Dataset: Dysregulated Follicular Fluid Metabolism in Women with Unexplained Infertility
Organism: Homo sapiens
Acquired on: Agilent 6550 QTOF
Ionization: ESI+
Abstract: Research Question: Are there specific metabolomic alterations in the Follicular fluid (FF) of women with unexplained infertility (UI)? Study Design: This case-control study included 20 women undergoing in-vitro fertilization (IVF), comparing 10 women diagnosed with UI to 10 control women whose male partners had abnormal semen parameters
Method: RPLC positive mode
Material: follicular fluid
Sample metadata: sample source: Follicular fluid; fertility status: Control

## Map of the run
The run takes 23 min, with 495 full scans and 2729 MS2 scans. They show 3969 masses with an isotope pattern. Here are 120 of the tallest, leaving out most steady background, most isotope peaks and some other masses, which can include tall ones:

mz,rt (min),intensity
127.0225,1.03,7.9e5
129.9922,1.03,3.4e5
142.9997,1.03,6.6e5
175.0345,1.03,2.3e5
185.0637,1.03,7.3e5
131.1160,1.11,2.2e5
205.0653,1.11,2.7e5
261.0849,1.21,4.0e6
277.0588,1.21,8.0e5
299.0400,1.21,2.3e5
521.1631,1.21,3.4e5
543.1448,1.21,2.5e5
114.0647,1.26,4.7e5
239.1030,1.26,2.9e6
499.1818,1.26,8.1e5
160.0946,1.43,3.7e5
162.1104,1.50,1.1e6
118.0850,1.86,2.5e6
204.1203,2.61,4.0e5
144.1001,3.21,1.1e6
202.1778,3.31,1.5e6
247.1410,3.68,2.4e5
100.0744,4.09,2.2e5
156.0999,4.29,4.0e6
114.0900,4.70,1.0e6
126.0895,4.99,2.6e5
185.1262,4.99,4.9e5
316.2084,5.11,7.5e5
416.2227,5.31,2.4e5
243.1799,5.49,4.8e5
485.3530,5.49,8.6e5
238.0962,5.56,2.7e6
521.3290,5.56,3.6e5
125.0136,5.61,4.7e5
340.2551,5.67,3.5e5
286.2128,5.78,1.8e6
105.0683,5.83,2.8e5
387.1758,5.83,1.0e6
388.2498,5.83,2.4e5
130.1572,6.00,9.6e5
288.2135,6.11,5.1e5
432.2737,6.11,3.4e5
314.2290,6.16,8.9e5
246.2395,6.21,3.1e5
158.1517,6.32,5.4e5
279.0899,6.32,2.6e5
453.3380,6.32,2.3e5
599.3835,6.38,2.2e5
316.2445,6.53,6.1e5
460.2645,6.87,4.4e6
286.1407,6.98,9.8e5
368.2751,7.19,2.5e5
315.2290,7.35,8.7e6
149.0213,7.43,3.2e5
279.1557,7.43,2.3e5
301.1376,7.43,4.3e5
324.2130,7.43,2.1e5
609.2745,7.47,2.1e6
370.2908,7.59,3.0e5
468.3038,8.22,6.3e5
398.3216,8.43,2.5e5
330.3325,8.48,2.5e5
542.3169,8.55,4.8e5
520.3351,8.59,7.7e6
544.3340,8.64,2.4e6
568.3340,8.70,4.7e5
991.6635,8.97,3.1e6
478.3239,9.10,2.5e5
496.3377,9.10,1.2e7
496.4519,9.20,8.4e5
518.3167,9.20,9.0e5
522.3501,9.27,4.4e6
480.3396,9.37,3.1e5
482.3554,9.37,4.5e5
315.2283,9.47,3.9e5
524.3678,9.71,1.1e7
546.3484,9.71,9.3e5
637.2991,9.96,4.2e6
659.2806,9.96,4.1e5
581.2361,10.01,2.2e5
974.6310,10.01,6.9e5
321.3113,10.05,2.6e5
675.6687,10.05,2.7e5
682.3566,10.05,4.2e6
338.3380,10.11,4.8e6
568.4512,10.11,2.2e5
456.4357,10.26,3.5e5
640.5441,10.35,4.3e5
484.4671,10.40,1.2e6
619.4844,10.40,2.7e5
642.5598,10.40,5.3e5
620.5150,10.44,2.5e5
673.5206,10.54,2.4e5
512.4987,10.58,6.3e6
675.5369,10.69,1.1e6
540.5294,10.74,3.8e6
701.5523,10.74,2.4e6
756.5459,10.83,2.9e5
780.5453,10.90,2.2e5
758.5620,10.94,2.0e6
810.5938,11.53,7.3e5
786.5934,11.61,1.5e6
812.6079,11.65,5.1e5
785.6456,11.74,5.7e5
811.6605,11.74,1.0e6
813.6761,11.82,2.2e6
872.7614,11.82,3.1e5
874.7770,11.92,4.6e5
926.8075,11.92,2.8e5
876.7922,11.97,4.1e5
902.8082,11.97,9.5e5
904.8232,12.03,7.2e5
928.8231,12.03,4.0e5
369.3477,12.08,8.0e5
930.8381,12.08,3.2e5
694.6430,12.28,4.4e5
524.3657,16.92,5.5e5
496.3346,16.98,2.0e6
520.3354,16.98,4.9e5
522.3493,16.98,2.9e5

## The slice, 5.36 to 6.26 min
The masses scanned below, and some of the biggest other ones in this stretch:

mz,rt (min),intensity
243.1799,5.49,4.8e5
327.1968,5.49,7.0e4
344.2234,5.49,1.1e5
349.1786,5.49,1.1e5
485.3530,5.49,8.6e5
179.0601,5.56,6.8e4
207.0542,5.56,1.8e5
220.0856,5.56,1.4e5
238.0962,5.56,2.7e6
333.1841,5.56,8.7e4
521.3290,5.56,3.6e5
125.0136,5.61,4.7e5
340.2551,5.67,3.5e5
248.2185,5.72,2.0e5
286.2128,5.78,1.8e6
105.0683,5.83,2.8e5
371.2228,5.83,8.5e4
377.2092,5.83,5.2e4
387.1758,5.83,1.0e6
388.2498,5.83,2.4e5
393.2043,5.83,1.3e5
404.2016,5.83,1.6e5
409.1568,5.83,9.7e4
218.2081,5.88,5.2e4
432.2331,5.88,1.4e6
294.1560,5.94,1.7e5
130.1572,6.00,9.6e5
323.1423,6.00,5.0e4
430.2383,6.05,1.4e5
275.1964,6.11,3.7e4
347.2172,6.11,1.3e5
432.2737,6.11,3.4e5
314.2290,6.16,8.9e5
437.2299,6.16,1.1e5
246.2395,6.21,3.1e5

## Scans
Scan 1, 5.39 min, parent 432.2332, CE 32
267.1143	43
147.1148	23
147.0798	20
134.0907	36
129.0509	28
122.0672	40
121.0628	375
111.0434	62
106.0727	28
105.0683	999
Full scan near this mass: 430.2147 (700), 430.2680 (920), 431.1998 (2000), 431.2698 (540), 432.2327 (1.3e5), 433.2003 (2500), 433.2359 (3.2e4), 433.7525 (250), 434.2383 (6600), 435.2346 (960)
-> By mass alone: 111.0434 C6H7O2+, 105.0683 C8H9+.

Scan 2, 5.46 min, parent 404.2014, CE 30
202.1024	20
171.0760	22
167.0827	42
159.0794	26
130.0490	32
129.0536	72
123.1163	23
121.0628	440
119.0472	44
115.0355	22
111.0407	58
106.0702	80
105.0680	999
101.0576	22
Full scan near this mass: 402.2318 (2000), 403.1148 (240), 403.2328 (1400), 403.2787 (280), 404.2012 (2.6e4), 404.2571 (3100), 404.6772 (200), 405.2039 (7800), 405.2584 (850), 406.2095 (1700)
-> Ion formula probably C22H30NO6+. Another ion of the same compound would help confirm this.
Assigned peaks:
  105.0680 C8H9+
  119.0472 C8H7O+
  121.0628 C8H9O+
  129.0536 C6H9O3+

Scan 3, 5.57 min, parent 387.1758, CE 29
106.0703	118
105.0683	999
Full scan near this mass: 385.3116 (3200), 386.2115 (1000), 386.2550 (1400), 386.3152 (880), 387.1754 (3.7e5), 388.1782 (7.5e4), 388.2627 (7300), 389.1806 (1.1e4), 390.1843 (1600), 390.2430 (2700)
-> Elutes with scan 2, and together they fit one molecule, C22H26O6, as [M+NH4]+ there and [M+H]+ here. Tentatively Cc1ccc(C2OC3COC(c4ccc(C)cc4)OC3C(C(O)CO)O2)cc1 (C22H26O6, [M+H]+).
Structure candidates for C22H26O6 [M+H]+, most likely first:
  Cc1ccc(C2OC3COC(c4ccc(C)cc4)OC3C(C(O)CO)O2)cc1 (0.51)
  Cc1ccc(C2OCC(C3OC(c4ccc(C)cc4)OC3C(O)CO)O2)cc1 (0.05)
  Cc1ccc(C2OCC(C(O)C(O)C3COC(c4ccc(C)cc4)O3)O2)cc1 (0.04)
  other (0.40)
Assigned peaks:
  105.0683 C8H9+

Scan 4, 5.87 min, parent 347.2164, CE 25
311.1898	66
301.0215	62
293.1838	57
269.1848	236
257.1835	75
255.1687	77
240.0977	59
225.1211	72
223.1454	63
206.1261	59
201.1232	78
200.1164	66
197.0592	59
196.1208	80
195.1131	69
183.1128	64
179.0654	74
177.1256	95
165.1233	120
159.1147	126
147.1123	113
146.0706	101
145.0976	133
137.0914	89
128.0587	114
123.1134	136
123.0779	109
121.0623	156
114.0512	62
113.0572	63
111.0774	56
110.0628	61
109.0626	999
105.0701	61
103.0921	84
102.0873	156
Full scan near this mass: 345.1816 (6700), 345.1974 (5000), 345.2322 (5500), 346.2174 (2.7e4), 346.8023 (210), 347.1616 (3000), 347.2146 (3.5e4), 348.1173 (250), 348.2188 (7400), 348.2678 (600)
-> Not annotated.

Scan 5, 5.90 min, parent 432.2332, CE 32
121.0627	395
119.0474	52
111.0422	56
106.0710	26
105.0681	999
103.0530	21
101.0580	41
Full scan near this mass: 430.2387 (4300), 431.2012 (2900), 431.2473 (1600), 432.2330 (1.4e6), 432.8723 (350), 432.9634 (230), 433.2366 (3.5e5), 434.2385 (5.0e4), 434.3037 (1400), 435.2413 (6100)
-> Likely formula C24H30O6 ([M+NH4]+, ion C24H34NO6+).
Assigned peaks:
  101.0580 C5H9O2+
  105.0681 C8H9+
  111.0422 C6H7O2+
  119.0474 C8H7O+

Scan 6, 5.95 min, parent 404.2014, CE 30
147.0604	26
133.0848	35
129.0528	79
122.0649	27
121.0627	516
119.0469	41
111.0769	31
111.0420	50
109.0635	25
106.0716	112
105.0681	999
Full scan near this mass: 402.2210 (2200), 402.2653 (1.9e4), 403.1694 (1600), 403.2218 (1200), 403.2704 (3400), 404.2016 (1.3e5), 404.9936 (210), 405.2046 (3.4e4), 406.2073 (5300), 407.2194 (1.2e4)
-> This mass peaks at the same time as that of scan 3, and the two masses fit one molecule, C22H26O6, as [M+H]+ there and [M+NH4]+ here. That would make the ion C22H30NO6+.
Assigned peaks:
  105.0681 C8H9+
  129.0528 C6H9O3+

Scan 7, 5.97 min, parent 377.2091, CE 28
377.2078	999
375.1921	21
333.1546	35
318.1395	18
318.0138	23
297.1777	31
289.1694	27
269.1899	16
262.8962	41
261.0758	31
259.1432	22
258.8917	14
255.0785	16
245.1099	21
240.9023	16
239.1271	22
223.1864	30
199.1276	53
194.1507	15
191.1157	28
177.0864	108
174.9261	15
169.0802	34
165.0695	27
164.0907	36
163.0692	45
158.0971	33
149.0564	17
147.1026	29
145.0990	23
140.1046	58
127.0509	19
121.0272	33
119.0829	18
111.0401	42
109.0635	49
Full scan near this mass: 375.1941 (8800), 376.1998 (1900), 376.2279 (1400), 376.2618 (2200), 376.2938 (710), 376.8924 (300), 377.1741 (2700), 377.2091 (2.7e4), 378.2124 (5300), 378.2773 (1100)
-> By mass alone: 165.0695 C13H9+.

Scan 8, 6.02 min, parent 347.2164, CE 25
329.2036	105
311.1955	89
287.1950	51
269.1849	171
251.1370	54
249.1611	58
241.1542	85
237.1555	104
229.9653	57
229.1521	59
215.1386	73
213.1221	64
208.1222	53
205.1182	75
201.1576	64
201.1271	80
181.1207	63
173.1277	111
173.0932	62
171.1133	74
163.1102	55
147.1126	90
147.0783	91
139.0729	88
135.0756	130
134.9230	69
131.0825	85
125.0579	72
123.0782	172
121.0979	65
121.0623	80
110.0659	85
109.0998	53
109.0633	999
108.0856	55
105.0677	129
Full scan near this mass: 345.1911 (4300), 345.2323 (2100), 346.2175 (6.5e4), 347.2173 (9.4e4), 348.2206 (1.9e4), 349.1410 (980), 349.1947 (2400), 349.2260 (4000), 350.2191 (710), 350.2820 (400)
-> By mass alone: 109.0998 C8H13+. Ranked ion formulas (unconfirmed): C19H32NaO4+, score 0.27.

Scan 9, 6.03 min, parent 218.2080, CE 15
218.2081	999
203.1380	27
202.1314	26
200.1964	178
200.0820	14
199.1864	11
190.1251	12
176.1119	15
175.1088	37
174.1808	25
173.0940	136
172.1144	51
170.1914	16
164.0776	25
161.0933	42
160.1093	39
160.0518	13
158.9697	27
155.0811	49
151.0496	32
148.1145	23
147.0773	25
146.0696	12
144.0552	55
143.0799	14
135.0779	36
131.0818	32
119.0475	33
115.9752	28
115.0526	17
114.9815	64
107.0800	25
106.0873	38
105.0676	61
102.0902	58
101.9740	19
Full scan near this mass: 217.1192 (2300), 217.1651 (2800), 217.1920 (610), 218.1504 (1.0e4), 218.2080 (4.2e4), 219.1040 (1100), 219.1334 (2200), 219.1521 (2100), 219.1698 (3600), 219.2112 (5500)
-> Precursor loses H2O to 200.1964.

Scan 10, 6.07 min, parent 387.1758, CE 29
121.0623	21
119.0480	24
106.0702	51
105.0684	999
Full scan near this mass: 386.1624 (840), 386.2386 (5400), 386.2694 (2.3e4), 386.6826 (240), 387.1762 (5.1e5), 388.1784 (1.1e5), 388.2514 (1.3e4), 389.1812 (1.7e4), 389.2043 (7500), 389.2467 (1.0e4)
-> This mass peaks at the same time as that of scan 2, and together they fit one molecule, C22H26O6, as [M+NH4]+ there and [M+H]+ here. Tentatively Cc1ccc(C2OC3COC(c4ccc(C)cc4)OC3C(C(O)CO)O2)cc1 (C22H26O6, [M+H]+).
Structure candidates for C22H26O6 [M+H]+, most likely first:
  Cc1ccc(C2OC3COC(c4ccc(C)cc4)OC3C(C(O)CO)O2)cc1 (0.51)
  Cc1ccc(C2OCC(C3OC(c4ccc(C)cc4)OC3C(O)CO)O2)cc1 (0.05)
  Cc1ccc(C2OCC(C(O)C(O)C3COC(c4ccc(C)cc4)O3)O2)cc1 (0.04)
  other (0.40)
Assigned peaks:
  105.0684 C8H9+

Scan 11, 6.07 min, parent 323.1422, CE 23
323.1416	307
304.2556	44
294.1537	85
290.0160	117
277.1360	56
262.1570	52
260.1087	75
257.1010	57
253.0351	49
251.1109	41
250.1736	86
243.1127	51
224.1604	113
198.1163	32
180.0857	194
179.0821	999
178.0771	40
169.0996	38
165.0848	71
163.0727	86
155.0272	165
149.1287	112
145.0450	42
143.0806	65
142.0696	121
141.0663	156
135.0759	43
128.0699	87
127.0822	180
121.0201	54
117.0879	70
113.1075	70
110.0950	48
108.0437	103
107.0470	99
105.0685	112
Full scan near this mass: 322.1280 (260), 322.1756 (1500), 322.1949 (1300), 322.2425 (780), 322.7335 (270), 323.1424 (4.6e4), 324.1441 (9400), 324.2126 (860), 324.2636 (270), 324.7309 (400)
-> Ion formula probably C15H24NaO6+. Another ion of the same compound would help confirm this.
Assigned peaks:
  105.0685 C8H9+
  145.0450 C4H10NaO4+
  257.1010 C12H17O6+ (C3H7Na lost)
  323.1416 precursor

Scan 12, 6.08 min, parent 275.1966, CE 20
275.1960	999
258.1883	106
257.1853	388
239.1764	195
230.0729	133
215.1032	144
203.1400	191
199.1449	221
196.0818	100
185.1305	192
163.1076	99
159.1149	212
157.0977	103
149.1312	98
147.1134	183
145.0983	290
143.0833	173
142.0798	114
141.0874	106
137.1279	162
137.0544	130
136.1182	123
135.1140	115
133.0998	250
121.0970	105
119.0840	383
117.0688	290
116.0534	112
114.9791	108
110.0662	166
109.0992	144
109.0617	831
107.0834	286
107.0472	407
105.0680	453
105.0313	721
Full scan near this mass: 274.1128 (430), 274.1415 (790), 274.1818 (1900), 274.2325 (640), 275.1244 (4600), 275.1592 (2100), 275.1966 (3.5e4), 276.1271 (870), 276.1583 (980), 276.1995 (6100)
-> Ion formula probably C16H28NaO2+.

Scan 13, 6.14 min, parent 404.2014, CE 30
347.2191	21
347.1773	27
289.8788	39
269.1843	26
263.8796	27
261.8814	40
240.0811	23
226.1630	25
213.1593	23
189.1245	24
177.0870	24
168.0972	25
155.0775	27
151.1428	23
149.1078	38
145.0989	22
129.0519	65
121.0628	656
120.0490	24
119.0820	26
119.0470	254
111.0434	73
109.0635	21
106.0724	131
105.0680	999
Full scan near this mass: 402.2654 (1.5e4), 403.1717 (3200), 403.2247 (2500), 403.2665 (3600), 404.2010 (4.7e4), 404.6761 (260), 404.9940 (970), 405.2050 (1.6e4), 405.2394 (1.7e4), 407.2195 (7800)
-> This mass peaks at the same time as that of scan 3, and the two masses fit one molecule, C22H26O6, as [M+H]+ there and [M+NH4]+ here. That would make the ion C22H30NO6+.

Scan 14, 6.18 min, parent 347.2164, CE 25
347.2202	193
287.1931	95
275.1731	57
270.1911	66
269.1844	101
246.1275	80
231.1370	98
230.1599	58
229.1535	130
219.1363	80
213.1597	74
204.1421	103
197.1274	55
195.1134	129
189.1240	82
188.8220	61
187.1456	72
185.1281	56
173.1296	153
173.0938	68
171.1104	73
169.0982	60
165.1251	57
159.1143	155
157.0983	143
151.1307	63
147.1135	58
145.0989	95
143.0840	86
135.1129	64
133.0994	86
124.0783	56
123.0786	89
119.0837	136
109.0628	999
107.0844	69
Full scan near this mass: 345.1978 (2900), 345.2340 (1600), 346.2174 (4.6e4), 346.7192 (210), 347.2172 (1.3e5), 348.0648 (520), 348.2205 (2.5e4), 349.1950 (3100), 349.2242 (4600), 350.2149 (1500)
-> By mass alone: 143.0840 C11H11+, 133.0994 C10H13+, 119.0837 C9H11+, 107.0844 C8H11+.

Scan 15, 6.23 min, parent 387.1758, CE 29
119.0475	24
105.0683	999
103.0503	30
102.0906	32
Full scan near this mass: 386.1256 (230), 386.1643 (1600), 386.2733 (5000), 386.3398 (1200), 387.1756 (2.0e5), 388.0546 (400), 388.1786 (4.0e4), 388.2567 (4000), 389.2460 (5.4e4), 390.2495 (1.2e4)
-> This mass peaks at the same time as that of scan 2, and together they fit one molecule, C22H26O6, as [M+NH4]+ there and [M+H]+ here. Tentatively Cc1ccc(C2OC3COC(c4ccc(C)cc4)OC3C(C(O)CO)O2)cc1 (C22H26O6, [M+H]+).
Structure candidates for C22H26O6 [M+H]+, most likely first:
  Cc1ccc(C2OC3COC(c4ccc(C)cc4)OC3C(C(O)CO)O2)cc1 (0.59)
  other (0.41)
Assigned peaks:
  105.0683 C8H9+

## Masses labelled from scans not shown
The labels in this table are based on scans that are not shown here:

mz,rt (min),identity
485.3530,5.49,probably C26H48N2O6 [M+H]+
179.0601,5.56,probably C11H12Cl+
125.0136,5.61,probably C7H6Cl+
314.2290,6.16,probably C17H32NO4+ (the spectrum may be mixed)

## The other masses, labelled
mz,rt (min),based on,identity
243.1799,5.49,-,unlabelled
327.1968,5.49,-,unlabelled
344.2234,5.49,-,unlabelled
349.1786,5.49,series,"probably an ethoxylated polymer, one of a series 44.026 Da apart in neutral mass"
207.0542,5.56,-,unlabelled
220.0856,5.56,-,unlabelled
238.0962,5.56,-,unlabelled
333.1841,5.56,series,"probably an ethoxylated polymer, one of a series 44.026 Da apart in neutral mass"
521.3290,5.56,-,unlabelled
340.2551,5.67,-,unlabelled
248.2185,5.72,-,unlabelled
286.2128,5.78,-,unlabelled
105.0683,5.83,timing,probably an in-source fragment of the molecule that gives 387.1758 (C22H26O6)
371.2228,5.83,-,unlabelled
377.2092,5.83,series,"probably an ethoxylated polymer, one of a series 44.026 Da apart in neutral mass"
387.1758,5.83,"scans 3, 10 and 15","tentatively Cc1ccc(C2OC3COC(c4ccc(C)cc4)OC3C(C(O)CO)O2)cc1, C22H26O6 [M+H]+"
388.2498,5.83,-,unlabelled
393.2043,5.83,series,"probably an ethoxylated polymer, one of a series 44.026 Da apart in neutral mass"
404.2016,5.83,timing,probably [M+NH4]+ of the molecule that gives 387.1758 (C22H26O6)
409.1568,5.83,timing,probably [M+Na]+ of the molecule that gives 387.1758 (C22H26O6)
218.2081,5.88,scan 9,unlabelled
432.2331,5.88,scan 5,probably C24H30O6 [M+NH4]+
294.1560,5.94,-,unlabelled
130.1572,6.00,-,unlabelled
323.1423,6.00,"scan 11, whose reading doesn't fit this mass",unlabelled
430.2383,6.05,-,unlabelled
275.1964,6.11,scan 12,tentatively C16H28NaO2+
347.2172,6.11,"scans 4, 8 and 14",unlabelled
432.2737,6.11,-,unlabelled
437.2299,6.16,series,"probably an ethoxylated polymer, one of a series 44.026 Da apart in neutral mass"
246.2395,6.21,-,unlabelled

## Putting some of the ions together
- At 5.83 min, 4 masses probably come from one molecule, tentatively Cc1ccc(C2OC3COC(c4ccc(C)cc4)OC3C(C(O)CO)O2)cc1 (C22H26O6): 387.1758 [M+H]+, 409.1568 [M+Na]+, 404.2016 [M+NH4]+ and 105.0683 fragment.